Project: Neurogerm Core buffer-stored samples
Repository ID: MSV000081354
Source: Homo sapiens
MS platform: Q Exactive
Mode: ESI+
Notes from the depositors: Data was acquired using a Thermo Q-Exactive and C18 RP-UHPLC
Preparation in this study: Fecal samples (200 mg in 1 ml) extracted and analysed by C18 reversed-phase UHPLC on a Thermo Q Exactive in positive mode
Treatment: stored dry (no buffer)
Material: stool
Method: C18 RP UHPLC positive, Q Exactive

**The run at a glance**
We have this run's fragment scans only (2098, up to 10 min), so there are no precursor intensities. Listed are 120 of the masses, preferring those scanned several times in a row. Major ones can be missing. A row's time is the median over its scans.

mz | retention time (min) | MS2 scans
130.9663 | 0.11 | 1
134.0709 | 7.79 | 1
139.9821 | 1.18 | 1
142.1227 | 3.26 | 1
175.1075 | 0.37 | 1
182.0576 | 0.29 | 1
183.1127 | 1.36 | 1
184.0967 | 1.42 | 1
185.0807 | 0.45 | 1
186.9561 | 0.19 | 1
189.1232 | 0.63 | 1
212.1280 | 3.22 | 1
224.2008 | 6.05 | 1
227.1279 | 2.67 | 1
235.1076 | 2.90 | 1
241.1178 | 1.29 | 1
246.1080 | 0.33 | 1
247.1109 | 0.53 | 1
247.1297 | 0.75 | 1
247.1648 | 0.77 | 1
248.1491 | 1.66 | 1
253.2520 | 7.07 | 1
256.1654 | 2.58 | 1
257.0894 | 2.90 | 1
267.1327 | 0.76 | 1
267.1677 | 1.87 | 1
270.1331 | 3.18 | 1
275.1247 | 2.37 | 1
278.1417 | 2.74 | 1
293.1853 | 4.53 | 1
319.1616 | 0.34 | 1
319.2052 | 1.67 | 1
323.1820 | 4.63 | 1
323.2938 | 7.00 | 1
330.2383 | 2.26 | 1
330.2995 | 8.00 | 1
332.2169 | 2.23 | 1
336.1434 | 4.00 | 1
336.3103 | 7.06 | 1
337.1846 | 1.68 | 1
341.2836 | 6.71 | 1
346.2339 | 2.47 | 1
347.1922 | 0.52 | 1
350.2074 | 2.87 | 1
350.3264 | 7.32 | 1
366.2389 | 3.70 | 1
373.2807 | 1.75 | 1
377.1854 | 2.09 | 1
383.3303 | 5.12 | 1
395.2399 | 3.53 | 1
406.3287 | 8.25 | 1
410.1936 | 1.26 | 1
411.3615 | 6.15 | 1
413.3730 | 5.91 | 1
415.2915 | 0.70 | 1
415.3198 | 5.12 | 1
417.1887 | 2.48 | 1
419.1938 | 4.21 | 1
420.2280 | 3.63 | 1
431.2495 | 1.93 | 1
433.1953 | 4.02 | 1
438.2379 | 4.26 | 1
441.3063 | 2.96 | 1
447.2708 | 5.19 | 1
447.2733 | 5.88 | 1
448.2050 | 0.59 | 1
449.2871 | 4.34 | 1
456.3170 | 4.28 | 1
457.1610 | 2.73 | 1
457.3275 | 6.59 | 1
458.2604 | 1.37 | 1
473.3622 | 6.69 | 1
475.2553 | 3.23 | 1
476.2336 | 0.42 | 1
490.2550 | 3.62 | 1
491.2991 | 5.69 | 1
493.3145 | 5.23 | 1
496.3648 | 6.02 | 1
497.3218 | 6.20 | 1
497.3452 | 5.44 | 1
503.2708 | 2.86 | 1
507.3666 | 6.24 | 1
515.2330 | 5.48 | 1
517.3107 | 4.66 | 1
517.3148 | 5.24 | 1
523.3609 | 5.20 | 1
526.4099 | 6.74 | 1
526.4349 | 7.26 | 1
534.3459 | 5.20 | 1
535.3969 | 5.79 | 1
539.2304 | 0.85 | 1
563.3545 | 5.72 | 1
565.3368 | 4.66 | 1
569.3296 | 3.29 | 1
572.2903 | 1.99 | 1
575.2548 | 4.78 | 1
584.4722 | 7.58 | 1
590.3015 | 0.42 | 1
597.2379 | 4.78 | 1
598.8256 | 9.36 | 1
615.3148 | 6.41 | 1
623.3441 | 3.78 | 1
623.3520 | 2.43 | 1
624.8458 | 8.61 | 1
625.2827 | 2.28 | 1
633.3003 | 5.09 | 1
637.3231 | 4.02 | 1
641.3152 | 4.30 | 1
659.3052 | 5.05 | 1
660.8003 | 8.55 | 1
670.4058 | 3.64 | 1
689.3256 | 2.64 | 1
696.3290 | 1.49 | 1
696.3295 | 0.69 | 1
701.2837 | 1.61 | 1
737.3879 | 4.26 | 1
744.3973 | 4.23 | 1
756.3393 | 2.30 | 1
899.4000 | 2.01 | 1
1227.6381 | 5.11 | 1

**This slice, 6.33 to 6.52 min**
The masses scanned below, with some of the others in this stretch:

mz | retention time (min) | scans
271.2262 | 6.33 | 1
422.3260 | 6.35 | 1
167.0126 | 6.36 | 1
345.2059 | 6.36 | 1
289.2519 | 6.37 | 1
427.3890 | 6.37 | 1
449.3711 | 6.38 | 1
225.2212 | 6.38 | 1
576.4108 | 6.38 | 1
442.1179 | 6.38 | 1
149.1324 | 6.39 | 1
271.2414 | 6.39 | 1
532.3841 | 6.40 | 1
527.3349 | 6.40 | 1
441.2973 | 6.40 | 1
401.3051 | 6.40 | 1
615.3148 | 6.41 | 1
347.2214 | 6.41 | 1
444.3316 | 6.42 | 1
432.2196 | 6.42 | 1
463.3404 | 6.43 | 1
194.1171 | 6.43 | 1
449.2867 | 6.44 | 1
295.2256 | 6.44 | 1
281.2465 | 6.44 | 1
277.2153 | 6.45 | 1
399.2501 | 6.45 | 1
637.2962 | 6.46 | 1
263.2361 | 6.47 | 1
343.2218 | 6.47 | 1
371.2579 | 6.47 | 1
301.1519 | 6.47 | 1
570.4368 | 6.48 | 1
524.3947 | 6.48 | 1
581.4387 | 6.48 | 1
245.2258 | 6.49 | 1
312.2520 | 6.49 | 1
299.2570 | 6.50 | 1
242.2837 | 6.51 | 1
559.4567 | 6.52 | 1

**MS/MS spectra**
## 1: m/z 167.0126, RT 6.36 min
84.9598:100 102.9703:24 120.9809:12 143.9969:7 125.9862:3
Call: Reads as inorganic or metal-containing ion. Confidence 0.80.

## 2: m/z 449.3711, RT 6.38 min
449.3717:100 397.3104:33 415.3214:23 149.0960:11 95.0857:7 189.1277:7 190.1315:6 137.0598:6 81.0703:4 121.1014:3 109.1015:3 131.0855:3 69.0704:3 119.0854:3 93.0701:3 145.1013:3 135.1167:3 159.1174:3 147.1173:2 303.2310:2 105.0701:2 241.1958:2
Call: The ion is C25H50N2NaO3+. This ion alone may not settle the call.

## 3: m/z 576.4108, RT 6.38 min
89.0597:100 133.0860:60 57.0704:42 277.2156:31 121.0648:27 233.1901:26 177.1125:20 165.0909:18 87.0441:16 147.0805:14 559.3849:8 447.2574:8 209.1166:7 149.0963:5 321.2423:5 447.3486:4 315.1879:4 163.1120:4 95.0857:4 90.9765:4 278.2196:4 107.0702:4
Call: [M+NH4]+ of C30H54O9; best candidate, uncertain: Anapoe-X-114, CC(C)(C)CC(C)(C)c1ccc(OCCOCCOCCOCCOCCOCCOCCOCCO)cc1. Confidence 0.53.
Peak assignments:
- 559.3849 C30H55O9+ (loss of NH3)
- 447.3486 C28H47O4+
- 447.2574 C22H39O9+
- 277.2156 C18H29O2+
- 233.1901 C16H25O+
- 209.1166 C12H17O3+
- 177.1125 C8H17O4+
- 165.0909 C10H13O2+
- 163.1120 C11H15O+
- 149.0963 C10H13O+
- 147.0805 C10H11O+
- 133.0860 C6H13O3+
- 121.0648 C8H9O+
- 89.0597 C4H9O2+
- 87.0441 C4H7O2+
- 57.0704 C4H9+
Possible structures for C30H54O9 [M+NH4]+ (probability):
- Anapoe-X-114, CC(C)(C)CC(C)(C)c1ccc(OCCOCCOCCOCCOCCOCCOCCOCCO)cc1 (53%)
- CCCCCCCCc1ccc(OCCOCCOCCOCCOCCOCCOCCOCCO)cc1 (11%)
- something else (36%)

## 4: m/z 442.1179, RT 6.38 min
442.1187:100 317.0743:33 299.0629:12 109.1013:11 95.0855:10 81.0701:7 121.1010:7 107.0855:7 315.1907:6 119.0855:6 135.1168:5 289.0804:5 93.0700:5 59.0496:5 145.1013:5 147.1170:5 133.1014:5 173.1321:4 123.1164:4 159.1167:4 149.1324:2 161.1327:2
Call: Dolutegravir, CC1CCOC2Cn3cc(C(=O)NCc4ccc(F)cc4F)c(=O)c(O)c3C(=O)N12 or a close isomer (C20H19F2N3O5, [M+Na]+). Confidence 0.95.
Peak assignments:
- 442.1187 precursor
- 173.1321 C13H17+
- 159.1167 C12H15+
- 149.1324 C11H17+
- 135.1168 C10H15+
- 123.1164 C9H15+
- 121.1010 C9H13+
- 119.0855 C9H11+
- 109.1013 C8H13+
- 107.0855 C8H11+
- 95.0855 C7H11+
- 81.0701 C6H9+
- 59.0496 C3H7O+
Possible structures for C20H19F2N3O5 [M+Na]+ (probability):
- Dolutegravir, CC1CCOC2Cn3cc(C(=O)NCc4ccc(F)cc4F)c(=O)c(O)c3C(=O)N12 (34%)
- CC1CCOC2Cn3cc(C(=O)NCc4c(F)cccc4F)c(=O)c(O)c3C(=O)N12 (5%)
- CC(CCO)n1ccn2cc(C(=O)NCc3ccc(F)cc3F)c(=O)c(O)c2c1=O (4%)
- something else (57%)

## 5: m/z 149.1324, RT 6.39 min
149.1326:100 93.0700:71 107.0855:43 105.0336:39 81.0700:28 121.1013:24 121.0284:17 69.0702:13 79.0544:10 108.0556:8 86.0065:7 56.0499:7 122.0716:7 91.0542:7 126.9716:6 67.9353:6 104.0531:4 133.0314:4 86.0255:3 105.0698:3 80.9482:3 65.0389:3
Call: The ion is C11H17+. Confidence 1.00.
Peak assignments:
- 149.1326 precursor
- 121.1013 C9H13+ (loss of C2H4)
- 107.0855 C8H11+ (loss of C3H6)
- 105.0698 C8H9+ (loss of C3H8)
- 93.0700 C7H9+ (loss of C4H8)
- 91.0542 C7H7+ (loss of C4H10)
- 81.0700 C6H9+ (loss of C5H8)
- 79.0544 C6H7+ (loss of C5H10)
- 69.0702 C5H9+ (loss of C6H8)

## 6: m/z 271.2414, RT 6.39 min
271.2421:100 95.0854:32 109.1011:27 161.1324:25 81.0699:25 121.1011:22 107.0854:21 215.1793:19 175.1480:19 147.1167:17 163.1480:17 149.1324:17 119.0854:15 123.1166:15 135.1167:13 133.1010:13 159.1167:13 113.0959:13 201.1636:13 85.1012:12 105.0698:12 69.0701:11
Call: The ion is C20H31+. Confidence 1.00.
Peak assignments:
- 271.2421 precursor
- 215.1793 C16H23+ (loss of C4H8)
- 201.1636 C15H21+ (loss of C5H10)
- 175.1480 C13H19+ (loss of C7H12)
- 163.1480 C12H19+
- 161.1324 C12H17+
- 159.1167 C12H15+
- 149.1324 C11H17+
- 147.1167 C11H15+
- 135.1167 C10H15+
- 133.1010 C10H13+
- 123.1166 C9H15+
- 121.1011 C9H13+
- 119.0854 C9H11+
- 109.1011 C8H13+
- 107.0854 C8H11+
- 105.0698 C8H9+
- 95.0854 C7H11+
- 85.1012 C6H13+
- 81.0699 C6H9+
- 69.0701 C5H9+

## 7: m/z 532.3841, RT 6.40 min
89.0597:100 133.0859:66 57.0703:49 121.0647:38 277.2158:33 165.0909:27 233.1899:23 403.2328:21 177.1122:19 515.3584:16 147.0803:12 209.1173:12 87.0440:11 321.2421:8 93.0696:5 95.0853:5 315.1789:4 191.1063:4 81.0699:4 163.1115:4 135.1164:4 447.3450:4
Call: Likely CC(C)(C)CC(C)(C)c1ccc(OCCOCCOCCOCCOCCOCCOCCO)cc1 (C28H50O8, [M+NH4]+). Confidence 0.77. Class: Benzene and substituted derivatives.
Peak assignments:
- 515.3584 C28H51O8+ (loss of NH3)
- 403.2328 C20H35O8+ from *c1ccc(OCCOCCOCCOCCOCCOCCOCCO)cc1
- 315.1789 C16H27O6+
- 277.2158 C18H29O2+ from *CCOCCOc1ccc(C(C)(C)CC(C)(C)C)cc1
- 233.1899 C16H25O+ from *CCOc1ccc(C(C)(C)CC(C)(C)C)cc1
- 209.1173 C12H17O3+
- 165.0909 C10H13O2+
- 147.0803 C10H11O+
- 121.0647 C8H9O+
- 95.0853 C7H11+
- 93.0696 C7H9+
- 87.0440 C4H7O2+
- 57.0703 C4H9+ from *C(C)(C)C
Possible structures for C28H50O8 [M+NH4]+ (probability):
- CC(C)(C)CC(C)(C)c1ccc(OCCOCCOCCOCCOCCOCCOCCO)cc1 (77%)
- something else (23%)

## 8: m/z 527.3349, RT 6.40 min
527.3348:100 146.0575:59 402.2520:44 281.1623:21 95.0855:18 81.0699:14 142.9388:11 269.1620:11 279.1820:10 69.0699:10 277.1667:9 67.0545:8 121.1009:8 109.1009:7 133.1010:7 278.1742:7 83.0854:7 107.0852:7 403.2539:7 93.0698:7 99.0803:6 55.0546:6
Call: Fragments with one fitting formula: 133.1010 C10H13+, 121.1009 C9H13+, 109.1009 C8H13+, 107.0852 C8H11+, 95.0855 C7H11+, 93.0698 C7H9+, 83.0854 C6H11+, 81.0699 C6H9+, 69.0699 C5H9+, 67.0545 C5H7+, 55.0546 C4H7+. No confident formula. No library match.

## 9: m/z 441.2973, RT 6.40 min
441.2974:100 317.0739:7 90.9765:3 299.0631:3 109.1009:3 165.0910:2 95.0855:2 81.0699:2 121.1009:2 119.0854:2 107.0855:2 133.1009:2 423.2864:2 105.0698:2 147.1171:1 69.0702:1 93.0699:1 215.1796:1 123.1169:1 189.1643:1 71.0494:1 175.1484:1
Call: Mass differences fit H2O to 423.2864. Fragments with one fitting formula: 147.1171 C11H15+, 133.1009 C10H13+, 123.1169 C9H15+, 121.1009 C9H13+, 119.0854 C9H11+, 109.1009 C8H13+, 107.0855 C8H11+, 105.0698 C8H9+, 95.0855 C7H11+, 93.0699 C7H9+, 81.0699 C6H9+, 71.0494 C4H7O+, 69.0702 C5H9+. No confident formula. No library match.

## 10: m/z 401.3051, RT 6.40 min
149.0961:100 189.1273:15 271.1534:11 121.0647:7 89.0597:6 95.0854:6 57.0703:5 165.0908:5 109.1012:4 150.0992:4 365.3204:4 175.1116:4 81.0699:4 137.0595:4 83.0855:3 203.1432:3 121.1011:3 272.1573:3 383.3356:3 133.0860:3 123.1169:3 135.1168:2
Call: Ion C26H41O3+, likely [M+H]+ of C26H40O3; structure open. Confidence 0.79.
Peak assignments:
- 189.1273 C13H17O+
- 165.0908 C10H13O2+
- 149.0961 C10H13O+
- 121.0647 C8H9O+
- 109.1012 C8H13+
- 95.0854 C7H11+
- 57.0703 C4H9+
Possible structures for C26H40O3 [M+H]+ (probability):
- CC(=CCCC1(C)CCc2c(C)cc(C)c(C)c2O1)CCCC(C)CCC(=O)O (in silico) (10%)
- something else (90%)

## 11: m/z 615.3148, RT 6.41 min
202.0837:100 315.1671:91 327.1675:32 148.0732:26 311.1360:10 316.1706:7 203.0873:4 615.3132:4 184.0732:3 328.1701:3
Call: Ion C33H44N4NaO6+, likely [M+Na]+ of C33H44N4O6; structure open. Confidence 0.97.
Peak assignments:
- 615.3132 precursor
- 202.0837 C10H13NNaO2+
- 148.0732 C7H11NNaO+
Possible structures for C33H44N4O6 [M+Na]+ (probability):
- C=CC1=C(C)C(Cc2[nH]c(CC3=C(CCC(=O)O)C(C)C(=CC4NC(=O)C(C)C4CC)N3)c(CCC(=O)O)c2C)NC1=O (14%)
- something else (86%)

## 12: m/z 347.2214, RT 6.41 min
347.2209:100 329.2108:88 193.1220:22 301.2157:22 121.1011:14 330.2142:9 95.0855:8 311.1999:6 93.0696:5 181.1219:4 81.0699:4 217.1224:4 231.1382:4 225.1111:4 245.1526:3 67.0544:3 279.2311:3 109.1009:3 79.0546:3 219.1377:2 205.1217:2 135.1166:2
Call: Ion C21H31O4+, likely [M+H]+ of C21H30O4; structure open. Confidence 0.86.
Peak assignments:
- 347.2209 precursor
- 329.2108 C21H29O3+ (loss of H2O)
- 311.1999 C21H27O2+ (loss of 2 H2O)
- 301.2157 C20H29O2+ (loss of CH2O2)
- 231.1382 C15H19O2+
- 225.1111 C12H17O4+
- 217.1224 C14H17O2+
- 193.1220 C12H17O2+
- 181.1219 C11H17O2+
- 121.1011 C9H13+
- 95.0855 C7H11+
- 93.0696 C7H9+
- 81.0699 C6H9+
Possible structures for C21H30O4 [M+H]+ (probability):
- CCCCCc1cc(O)c2c(c1)OC(C)(C)C1CCC(C(=O)O)CC21 (in silico) (12%)
- CCCCCc1cc(O)c(C2C=C(C(=O)O)CCC2C(C)C)c(O)c1 (in silico) (3%)
- something else (85%)

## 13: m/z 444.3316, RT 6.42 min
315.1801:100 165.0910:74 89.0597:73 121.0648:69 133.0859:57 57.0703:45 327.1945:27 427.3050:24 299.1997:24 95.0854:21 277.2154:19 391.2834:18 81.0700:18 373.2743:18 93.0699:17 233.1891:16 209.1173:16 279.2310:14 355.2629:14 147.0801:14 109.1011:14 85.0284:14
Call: [M+NH4]+ of C24H42O6; best candidate, uncertain: CC(C)(C)CC(C)(C)c1ccc(OCCOCCOCCOCCOCCO)cc1. Confidence 0.54.
Peak assignments:
- 427.3050 C24H43O6+ (loss of NH3)
- 391.2834 C24H39O4+ (loss of 2 H2O + NH3)
- 373.2743 C24H37O3+
- 355.2629 C24H35O2+
- 315.1801 C16H27O6+
- 279.2310 C18H31O2+
- 233.1891 C16H25O+
- 209.1173 C12H17O3+
- 165.0910 C10H13O2+
- 147.0801 C10H11O+
- 121.0648 C8H9O+
- 109.1011 C8H13+
- 95.0854 C7H11+
- 93.0699 C7H9+
- 85.0284 C4H5O2+
- 81.0700 C6H9+
- 57.0703 C4H9+
Possible structures for C24H42O6 [M+NH4]+ (probability):
- CC(C)(C)CC(C)(C)c1ccc(OCCOCCOCCOCCOCCO)cc1 (54%)
- something else (46%)

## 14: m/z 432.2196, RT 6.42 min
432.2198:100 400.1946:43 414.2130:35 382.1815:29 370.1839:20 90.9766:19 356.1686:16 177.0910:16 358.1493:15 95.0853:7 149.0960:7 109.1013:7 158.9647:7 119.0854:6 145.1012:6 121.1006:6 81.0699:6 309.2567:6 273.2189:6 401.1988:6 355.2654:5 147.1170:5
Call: Mass differences fit CH4O to 400.1946. Fragments with one fitting formula: 147.1170 C11H15+, 145.1012 C11H13+, 121.1006 C9H13+, 119.0854 C9H11+, 109.1013 C8H13+, 95.0853 C7H11+, 81.0699 C6H9+. No confident formula. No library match.

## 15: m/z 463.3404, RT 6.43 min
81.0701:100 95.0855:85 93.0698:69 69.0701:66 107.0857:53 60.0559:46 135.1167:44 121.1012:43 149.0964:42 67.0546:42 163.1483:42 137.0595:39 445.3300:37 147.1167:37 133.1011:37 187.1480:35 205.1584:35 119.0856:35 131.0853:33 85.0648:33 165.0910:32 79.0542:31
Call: The ion is C28H47O5+. Confidence 0.95.
Peak assignments:
- 445.3300 C28H45O4+ (loss of H2O)
- 205.1584 C14H21O+
- 187.1480 C14H19+
- 165.0910 C10H13O2+
- 163.1483 C12H19+
- 149.0964 C10H13O+
- 147.1167 C11H15+
- 137.0595 C8H9O2+
- 135.1167 C10H15+
- 133.1011 C10H13+
- 131.0853 C10H11+
- 121.1012 C9H13+
- 119.0856 C9H11+
- 107.0857 C8H11+
- 95.0855 C7H11+
- 93.0698 C7H9+
- 85.0648 C5H9O+
- 81.0701 C6H9+
- 79.0542 C6H7+
- 69.0701 C5H9+
- 67.0546 C5H7+

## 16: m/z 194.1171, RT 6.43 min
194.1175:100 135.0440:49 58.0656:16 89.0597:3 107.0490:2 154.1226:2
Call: [M]+ of C11H16NO2; best candidate, uncertain: (4-carboxyphenyl)methyl-trimethylazanium, C[N+](C)(C)Cc1ccc(C(=O)O)cc1. Confidence 0.58.
Peak assignments:
- 194.1175 precursor
- 135.0440 C8H7O2+ (loss of C3H9N)
- 107.0490 C7H7O+ (loss of C4H9NO)
- 58.0656 C3H8N+
Possible structures for C11H16NO2 [M]+ (probability):
- (4-carboxyphenyl)methyl-trimethylazanium, C[N+](C)(C)Cc1ccc(C(=O)O)cc1 (58%)
- (3-carboxyphenyl)methyl-trimethylazanium, C[N+](C)(C)Cc1cccc(C(=O)O)c1 (6%)
- something else (36%)

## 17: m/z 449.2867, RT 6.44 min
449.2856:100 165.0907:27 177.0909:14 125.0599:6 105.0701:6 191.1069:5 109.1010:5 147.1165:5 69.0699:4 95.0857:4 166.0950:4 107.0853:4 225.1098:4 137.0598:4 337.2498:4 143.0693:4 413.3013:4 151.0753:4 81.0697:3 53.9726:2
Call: Appears at about the same time as scan 13, and the two masses fit one molecule, C24H42O6, as [M+NH4]+ there and [M+Na]+ here. [M+Na]+ of C24H42O6; best candidate, uncertain: CC(C)(C)CC(C)(C)c1ccc(OCCOCCOCCOCCOCCO)cc1. This ion alone may not settle the call. Confidence 0.51.
Peak assignments:
- 449.2856 precursor
- 225.1098 C10H18NaO4+
- 191.1069 C12H15O2+
- 177.0909 C11H13O2+
- 165.0907 C10H13O2+
- 151.0753 C9H11O2+
- 147.1165 C11H15+
- 143.0693 C7H11O3+
- 137.0598 C8H9O2+
- 125.0599 C7H9O2+
- 109.1010 C8H13+
- 107.0853 C8H11+
- 105.0701 C8H9+
- 95.0857 C7H11+
- 81.0697 C6H9+
- 69.0699 C5H9+

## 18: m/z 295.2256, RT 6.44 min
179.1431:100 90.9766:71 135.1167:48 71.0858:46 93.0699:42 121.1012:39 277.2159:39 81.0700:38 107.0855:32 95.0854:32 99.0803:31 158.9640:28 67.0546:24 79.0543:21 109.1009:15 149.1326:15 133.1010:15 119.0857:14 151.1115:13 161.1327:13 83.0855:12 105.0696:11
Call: Ion C18H31O3+, likely [M+H]+ of C18H30O3; structure open. Confidence 0.82.
Peak assignments:
- 277.2159 C18H29O2+ (loss of H2O)
- 179.1431 C12H19O+
- 161.1327 C12H17+
- 151.1115 C10H15O+
- 149.1326 C11H17+
- 135.1167 C10H15+
- 133.1010 C10H13+
- 121.1012 C9H13+
- 119.0857 C9H11+
- 109.1009 C8H13+
- 107.0855 C8H11+
- 105.0696 C8H9+
- 99.0803 C6H11O+
- 95.0854 C7H11+
- 93.0699 C7H9+
- 83.0855 C6H11+
- 81.0700 C6H9+
- 79.0543 C6H7+
- 71.0858 C5H11+
- 67.0546 C5H7+

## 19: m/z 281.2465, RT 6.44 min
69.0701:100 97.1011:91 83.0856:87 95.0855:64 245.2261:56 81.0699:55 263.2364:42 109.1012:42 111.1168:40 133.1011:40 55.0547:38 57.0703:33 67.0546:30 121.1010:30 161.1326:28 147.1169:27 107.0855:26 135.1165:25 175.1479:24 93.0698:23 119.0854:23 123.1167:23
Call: The ion is C18H33O2+. Confidence 1.00.
Peak assignments:
- 263.2364 C18H31O+ (loss of H2O)
- 245.2261 C18H29+ (loss of 2 H2O)
- 147.1169 C11H15+
- 135.1165 C10H15+
- 133.1011 C10H13+
- 123.1167 C9H15+
- 121.1010 C9H13+
- 119.0854 C9H11+
- 111.1168 C8H15+
- 109.1012 C8H13+
- 107.0855 C8H11+
- 97.1011 C7H13+
- 95.0855 C7H11+
- 93.0698 C7H9+
- 83.0856 C6H11+
- 81.0699 C6H9+
- 69.0701 C5H9+
- 67.0546 C5H7+
- 57.0703 C4H9+
- 55.0547 C4H7+

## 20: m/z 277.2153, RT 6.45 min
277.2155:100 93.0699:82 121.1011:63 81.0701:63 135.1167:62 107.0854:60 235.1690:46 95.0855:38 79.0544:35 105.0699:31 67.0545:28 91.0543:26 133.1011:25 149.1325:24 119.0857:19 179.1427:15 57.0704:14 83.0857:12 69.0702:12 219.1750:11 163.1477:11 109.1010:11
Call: Elutes with scan 18, and the two masses fit one molecule, C18H30O3, as [M+H]+ there and [M+H-H2O]+ here. That would make the ion C18H29O2+.
Peak assignments:
- 277.2155 precursor
- 235.1690 C15H23O2+ (loss of C3H6)
- 219.1750 C15H23O+ (loss of C3H6O)
- 179.1427 C12H19O+ (loss of C6H10O)
- 163.1477 C12H19+
- 149.1325 C11H17+
- 135.1167 C10H15+
- 133.1011 C10H13+
- 121.1011 C9H13+
- 119.0857 C9H11+
- 109.1010 C8H13+
- 107.0854 C8H11+
- 105.0699 C8H9+
- 95.0855 C7H11+
- 93.0699 C7H9+
- 91.0543 C7H7+
- 83.0857 C6H11+
- 81.0701 C6H9+
- 79.0544 C6H7+
- 69.0702 C5H9+
- 67.0545 C5H7+
- 57.0704 C4H9+

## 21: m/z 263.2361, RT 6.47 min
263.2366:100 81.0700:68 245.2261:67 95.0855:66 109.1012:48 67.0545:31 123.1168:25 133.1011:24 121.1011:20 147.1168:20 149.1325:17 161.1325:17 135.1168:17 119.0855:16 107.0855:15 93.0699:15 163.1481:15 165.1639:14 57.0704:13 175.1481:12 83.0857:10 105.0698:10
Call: The ion is C18H31O+. Confidence 1.00.
Peak assignments:
- 263.2366 precursor
- 245.2261 C18H29+ (loss of H2O)
- 175.1481 C13H19+ (loss of C5H12O)
- 165.1639 C12H21+ (loss of C6H10O)
- 163.1481 C12H19+
- 161.1325 C12H17+
- 149.1325 C11H17+
- 147.1168 C11H15+
- 135.1168 C10H15+
- 133.1011 C10H13+
- 123.1168 C9H15+
- 121.1011 C9H13+
- 119.0855 C9H11+
- 109.1012 C8H13+
- 107.0855 C8H11+
- 105.0698 C8H9+
- 95.0855 C7H11+
- 93.0699 C7H9+
- 83.0857 C6H11+
- 81.0700 C6H9+
- 67.0545 C5H7+
- 57.0704 C4H9+

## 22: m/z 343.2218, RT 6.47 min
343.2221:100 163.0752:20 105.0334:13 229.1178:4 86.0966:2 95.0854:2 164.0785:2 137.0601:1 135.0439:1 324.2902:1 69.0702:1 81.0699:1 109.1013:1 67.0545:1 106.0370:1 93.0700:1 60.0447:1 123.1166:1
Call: Tentative formulas, best first: C17H31N2O5+ 0.73. The first would be C17H30N2O5 as [M+H]+. Under C17H31N2O5+: assigned product ions: 229.1178 C10H17N2O4+, 163.0752 C10H11O2+, 137.0601 C8H9O2+, 135.0439 C8H7O2+, 105.0334 C7H5O+, 95.0854 C7H11+, 86.0966 C5H12N+. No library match.

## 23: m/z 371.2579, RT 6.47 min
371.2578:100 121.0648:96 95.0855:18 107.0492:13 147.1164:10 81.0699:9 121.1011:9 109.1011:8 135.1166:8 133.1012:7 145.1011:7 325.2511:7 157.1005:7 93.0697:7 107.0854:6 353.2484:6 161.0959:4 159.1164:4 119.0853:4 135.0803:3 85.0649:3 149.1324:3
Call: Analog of boldenone propionate (CCC(=O)OC1CCC2C3CCC4=CC(=O)C=CC4(C)C3CCC12C); mass difference +28.0313, +C2H4. So [M+H]+ of C24H34O3. The formula is firmer than the structure.
Peak assignments:
- 371.2578 precursor
- 161.0959 C11H13O+
- 149.1324 C11H17+
- 147.1164 C11H15+
- 145.1011 C11H13+
- 135.1166 C10H15+
- 135.0803 C9H11O+
- 133.1012 C10H13+
- 121.1011 C9H13+
- 121.0648 C8H9O+
- 119.0853 C9H11+
- 109.1011 C8H13+
- 107.0854 C8H11+
- 95.0855 C7H11+
- 93.0697 C7H9+
- 85.0649 C5H9O+
- 81.0699 C6H9+

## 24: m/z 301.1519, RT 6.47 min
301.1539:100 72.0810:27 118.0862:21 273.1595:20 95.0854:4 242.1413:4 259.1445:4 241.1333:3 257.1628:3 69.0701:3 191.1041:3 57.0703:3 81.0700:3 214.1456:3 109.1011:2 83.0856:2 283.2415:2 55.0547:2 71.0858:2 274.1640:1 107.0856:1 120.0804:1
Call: Mass differences fit CO2 to 257.1628. Fragments with one fitting formula: 118.0862 C5H12NO2+, 109.1011 C8H13+, 95.0854 C7H11+, 83.0856 C6H11+, 81.0700 C6H9+, 72.0810 C4H10N+, 71.0858 C5H11+, 69.0701 C5H9+, 57.0703 C4H9+, 55.0547 C4H7+. No confident formula. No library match.

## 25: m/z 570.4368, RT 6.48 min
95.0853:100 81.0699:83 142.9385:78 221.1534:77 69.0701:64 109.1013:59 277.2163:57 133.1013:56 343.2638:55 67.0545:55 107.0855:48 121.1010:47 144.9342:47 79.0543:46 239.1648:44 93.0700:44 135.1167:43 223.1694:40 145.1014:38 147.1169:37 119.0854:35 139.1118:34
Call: Fragments with one fitting formula: 147.1169 C11H15+, 145.1014 C11H13+, 135.1167 C10H15+, 133.1013 C10H13+, 121.1010 C9H13+, 119.0854 C9H11+, 109.1013 C8H13+, 107.0855 C8H11+, 95.0853 C7H11+, 93.0700 C7H9+, 81.0699 C6H9+, 79.0543 C6H7+, 69.0701 C5H9+, 67.0545 C5H7+. No confident formula. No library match.

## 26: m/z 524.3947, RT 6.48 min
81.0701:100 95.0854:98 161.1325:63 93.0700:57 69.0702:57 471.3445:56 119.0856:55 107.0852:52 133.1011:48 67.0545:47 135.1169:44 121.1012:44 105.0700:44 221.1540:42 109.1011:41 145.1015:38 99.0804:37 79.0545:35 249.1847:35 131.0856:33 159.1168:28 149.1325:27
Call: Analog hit: alisol A 24-acetate | CC(=O)OC(C(O)CC(C)C1=C2CC(O)C3C4(C)CCC(=O)C(C)(C)C4CCC3(C)C2(C)CC1)C(C)(C)O | [M+NH4]+ | delta -26.0157 | -C2H2. So [M+NH4]+ of C30H50O6. The formula is firmer than the structure.
Peak assignments:
- 161.1325 C12H17+
- 159.1168 C12H15+
- 149.1325 C11H17+
- 145.1015 C11H13+
- 135.1169 C10H15+
- 133.1011 C10H13+
- 131.0856 C10H11+
- 121.1012 C9H13+
- 119.0856 C9H11+
- 109.1011 C8H13+
- 107.0852 C8H11+
- 105.0700 C8H9+
- 99.0804 C6H11O+
- 95.0854 C7H11+
- 93.0700 C7H9+
- 81.0701 C6H9+
- 79.0545 C6H7+
- 69.0702 C5H9+
- 67.0545 C5H7+

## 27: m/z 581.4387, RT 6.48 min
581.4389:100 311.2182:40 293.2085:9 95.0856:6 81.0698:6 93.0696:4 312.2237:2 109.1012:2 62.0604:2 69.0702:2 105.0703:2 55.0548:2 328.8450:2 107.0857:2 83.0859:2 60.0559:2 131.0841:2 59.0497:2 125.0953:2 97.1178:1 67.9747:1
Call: Ion C32H62NaO7+, likely [M+Na]+ of C32H62O7; structure open. Confidence 0.90.
Peak assignments:
- 581.4389 precursor
- 311.2182 C16H32NaO4+
- 293.2085 C16H30NaO3+
- 109.1012 C8H13+
- 107.0857 C8H11+
- 105.0703 C8H9+
- 95.0856 C7H11+
- 93.0696 C7H9+
- 83.0859 C6H11+
- 81.0698 C6H9+
- 69.0702 C5H9+
- 59.0497 C3H7O+
- 55.0548 C4H7+

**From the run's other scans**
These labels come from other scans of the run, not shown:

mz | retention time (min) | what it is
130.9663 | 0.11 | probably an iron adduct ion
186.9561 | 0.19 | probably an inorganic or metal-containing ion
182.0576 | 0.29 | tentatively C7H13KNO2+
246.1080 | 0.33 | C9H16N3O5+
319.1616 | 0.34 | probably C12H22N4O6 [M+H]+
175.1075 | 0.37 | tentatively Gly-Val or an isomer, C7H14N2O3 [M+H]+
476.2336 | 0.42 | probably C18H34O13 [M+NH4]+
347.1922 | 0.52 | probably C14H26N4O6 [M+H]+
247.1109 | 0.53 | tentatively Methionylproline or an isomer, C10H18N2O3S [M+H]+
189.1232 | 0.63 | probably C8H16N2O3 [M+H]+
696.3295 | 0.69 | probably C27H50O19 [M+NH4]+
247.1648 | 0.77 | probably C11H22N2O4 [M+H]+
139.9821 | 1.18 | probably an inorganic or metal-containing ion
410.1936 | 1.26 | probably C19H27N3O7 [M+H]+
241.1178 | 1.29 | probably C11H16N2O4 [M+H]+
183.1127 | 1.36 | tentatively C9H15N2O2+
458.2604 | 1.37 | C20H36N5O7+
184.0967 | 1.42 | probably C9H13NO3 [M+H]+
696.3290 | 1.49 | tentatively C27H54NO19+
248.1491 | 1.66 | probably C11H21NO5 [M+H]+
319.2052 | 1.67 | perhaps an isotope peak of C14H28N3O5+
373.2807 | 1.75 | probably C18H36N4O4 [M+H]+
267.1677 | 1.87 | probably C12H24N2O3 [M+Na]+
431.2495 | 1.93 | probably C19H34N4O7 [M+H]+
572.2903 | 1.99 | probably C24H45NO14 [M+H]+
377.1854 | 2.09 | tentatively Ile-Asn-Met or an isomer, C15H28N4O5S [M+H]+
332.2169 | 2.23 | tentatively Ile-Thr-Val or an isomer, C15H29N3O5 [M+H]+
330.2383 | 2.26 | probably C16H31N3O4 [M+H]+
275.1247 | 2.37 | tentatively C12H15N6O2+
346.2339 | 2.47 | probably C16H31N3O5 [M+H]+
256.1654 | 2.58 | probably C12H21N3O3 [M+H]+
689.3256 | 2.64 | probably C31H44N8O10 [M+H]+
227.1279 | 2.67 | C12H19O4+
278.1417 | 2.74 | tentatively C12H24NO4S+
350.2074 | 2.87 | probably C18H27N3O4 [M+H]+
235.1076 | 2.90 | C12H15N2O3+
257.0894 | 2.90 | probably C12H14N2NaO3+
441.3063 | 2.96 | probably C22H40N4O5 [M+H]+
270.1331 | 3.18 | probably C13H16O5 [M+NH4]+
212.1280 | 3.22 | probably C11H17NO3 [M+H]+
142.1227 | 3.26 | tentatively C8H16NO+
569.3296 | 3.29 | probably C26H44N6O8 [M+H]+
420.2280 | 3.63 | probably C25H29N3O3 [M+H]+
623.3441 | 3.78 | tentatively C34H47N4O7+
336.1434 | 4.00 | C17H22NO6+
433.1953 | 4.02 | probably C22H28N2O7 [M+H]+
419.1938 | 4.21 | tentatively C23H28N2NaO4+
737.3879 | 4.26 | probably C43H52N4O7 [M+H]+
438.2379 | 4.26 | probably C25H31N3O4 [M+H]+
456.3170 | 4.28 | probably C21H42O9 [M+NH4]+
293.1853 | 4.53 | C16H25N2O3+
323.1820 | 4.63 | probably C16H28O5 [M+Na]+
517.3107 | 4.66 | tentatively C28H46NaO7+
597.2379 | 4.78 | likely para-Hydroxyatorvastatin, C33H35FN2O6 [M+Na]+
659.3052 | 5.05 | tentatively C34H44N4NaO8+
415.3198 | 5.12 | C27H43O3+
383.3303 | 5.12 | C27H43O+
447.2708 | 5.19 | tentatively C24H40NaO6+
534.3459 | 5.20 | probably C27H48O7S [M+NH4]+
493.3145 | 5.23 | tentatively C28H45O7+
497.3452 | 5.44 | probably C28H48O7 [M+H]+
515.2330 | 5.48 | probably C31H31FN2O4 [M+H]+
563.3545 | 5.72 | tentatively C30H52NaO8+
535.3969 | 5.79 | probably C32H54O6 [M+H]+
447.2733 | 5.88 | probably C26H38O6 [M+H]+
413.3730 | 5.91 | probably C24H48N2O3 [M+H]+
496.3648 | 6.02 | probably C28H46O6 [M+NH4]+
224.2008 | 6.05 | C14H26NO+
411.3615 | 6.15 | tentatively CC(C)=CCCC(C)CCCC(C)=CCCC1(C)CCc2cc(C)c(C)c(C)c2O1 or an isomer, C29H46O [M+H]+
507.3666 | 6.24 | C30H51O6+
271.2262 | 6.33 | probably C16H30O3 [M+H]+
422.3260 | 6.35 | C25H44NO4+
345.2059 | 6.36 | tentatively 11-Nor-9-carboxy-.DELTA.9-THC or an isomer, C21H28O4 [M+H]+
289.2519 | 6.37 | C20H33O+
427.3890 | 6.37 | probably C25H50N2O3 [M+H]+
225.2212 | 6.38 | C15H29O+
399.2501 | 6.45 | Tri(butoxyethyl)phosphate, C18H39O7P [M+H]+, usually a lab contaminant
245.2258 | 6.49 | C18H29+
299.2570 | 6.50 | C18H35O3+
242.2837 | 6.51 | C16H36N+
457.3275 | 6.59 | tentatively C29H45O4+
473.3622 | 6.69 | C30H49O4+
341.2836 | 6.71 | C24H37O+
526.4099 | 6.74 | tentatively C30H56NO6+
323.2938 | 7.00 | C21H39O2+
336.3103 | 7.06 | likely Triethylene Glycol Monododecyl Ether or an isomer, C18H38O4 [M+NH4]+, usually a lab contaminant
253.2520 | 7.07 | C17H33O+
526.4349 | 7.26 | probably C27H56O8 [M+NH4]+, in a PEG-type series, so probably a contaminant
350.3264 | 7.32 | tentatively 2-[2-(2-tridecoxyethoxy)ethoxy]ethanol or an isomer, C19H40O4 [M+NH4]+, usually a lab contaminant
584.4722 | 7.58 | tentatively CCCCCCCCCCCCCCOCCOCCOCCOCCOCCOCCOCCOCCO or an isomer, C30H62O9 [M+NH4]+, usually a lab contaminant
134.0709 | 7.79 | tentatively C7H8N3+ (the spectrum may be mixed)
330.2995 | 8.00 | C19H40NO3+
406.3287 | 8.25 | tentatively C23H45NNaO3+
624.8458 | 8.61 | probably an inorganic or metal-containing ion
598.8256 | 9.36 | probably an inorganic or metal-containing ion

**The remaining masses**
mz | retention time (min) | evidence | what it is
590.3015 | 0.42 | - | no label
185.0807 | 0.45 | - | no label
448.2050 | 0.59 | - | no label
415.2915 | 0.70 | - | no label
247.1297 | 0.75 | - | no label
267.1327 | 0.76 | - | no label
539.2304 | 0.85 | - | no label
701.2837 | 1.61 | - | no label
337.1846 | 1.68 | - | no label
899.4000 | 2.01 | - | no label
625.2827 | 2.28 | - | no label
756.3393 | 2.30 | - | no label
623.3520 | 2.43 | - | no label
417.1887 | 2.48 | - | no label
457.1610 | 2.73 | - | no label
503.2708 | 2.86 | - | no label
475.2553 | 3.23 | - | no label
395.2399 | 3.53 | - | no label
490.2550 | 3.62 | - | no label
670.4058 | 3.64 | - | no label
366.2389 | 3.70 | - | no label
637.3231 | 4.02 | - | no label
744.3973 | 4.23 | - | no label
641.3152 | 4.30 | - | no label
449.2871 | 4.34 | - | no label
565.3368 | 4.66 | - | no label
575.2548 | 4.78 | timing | probably [M+H]+ of the molecule that gives 597.2379 (likely para-Hydroxyatorvastatin)
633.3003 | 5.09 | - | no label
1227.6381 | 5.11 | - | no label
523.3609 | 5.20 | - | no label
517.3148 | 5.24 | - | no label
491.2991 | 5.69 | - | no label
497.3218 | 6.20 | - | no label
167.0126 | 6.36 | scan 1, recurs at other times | probably an inorganic or metal-containing ion (perhaps background, or a peak's tail)
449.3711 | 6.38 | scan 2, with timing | probably [M+Na]+ of the molecule that gives 427.3890 (C25H50N2O3)
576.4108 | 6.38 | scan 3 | tentatively Anapoe-X-114, C30H54O9 [M+NH4]+, usually a lab contaminant
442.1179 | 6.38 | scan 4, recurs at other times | Dolutegravir or an isomer, C20H19F2N3O5 [M+Na]+ (perhaps background, or a peak's tail)
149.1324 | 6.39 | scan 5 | C11H17+
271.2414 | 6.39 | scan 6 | C20H31+
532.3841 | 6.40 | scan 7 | likely CC(C)(C)CC(C)(C)c1ccc(OCCOCCOCCOCCOCCOCCOCCO)cc1, C28H50O8 [M+NH4]+, usually a lab contaminant
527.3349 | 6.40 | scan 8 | no label
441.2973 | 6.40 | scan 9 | no label
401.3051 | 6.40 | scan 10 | probably C26H40O3 [M+H]+
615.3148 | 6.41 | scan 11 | probably C33H44N4O6 [M+Na]+
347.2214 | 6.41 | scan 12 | probably C21H30O4 [M+H]+
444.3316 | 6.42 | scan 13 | tentatively CC(C)(C)CC(C)(C)c1ccc(OCCOCCOCCOCCOCCO)cc1, C24H42O6 [M+NH4]+, usually a lab contaminant
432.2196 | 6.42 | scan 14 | no label
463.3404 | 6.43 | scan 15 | C28H47O5+
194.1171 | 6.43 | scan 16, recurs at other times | tentatively (4-carboxyphenyl)methyl-trimethylazanium, C11H16NO2 [M]+, usually a lab contaminant (perhaps background, or a peak's tail)
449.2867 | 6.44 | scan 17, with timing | probably [M+Na]+ of the molecule that gives 444.3316 (tentatively CC(C)(C)CC(C)(C)c1ccc(OCCOCCOCCOCCOCCO)cc1), usually a lab contaminant
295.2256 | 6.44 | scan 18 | probably C18H30O3 [M+H]+
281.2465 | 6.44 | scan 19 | C18H33O2+
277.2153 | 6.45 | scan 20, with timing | probably [M+H-H2O]+ of the molecule that gives 295.2256 (C18H30O3)
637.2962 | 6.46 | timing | probably [M+2Na-H]+ of the molecule that gives 615.3148 (C33H44N4O6)
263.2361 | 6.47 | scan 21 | C18H31O+
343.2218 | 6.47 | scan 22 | no label
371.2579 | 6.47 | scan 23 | probably C24H34O3 [M+H]+
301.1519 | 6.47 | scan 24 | no label
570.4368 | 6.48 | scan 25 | no label
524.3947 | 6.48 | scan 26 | probably C30H50O6 [M+NH4]+
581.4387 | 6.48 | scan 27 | probably C32H62O7 [M+Na]+
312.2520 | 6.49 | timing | probably [M+NH4]+ of the molecule that gives 295.2256 (C18H30O3)
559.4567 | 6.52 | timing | probably [M+H]+ of the molecule that gives 581.4387 (C32H62O7)
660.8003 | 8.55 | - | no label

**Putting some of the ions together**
- At 4.78 min, 2 masses probably come from one molecule, likely para-Hydroxyatorvastatin (C33H35FN2O6): 597.2379 [M+Na]+ and 575.2548 [M+H]+.
- At 6.37 min, 2 masses probably come from one molecule, C25H50N2O3: 427.3890 [M+H]+ and 449.3711 [M+Na]+.
- At 6.41 min, 2 masses probably come from one molecule, C33H44N4O6: 615.3148 [M+Na]+ and 637.2962 [M+2Na-H]+.
- At 6.42 min, 2 masses probably come from one molecule, tentatively CC(C)(C)CC(C)(C)c1ccc(OCCOCCOCCOCCOCCO)cc1 (C24H42O6), usually a lab contaminant: 444.3316 [M+NH4]+ and 449.2867 [M+Na]+.
- At 6.44 min, 3 masses probably come from one molecule, C18H30O3: 295.2256 [M+H]+, 312.2520 [M+NH4]+ and 277.2153 [M+H-H2O]+.
- At 6.48 min, 2 masses probably come from one molecule, C32H62O7: 581.4387 [M+Na]+ and 559.4567 [M+H]+.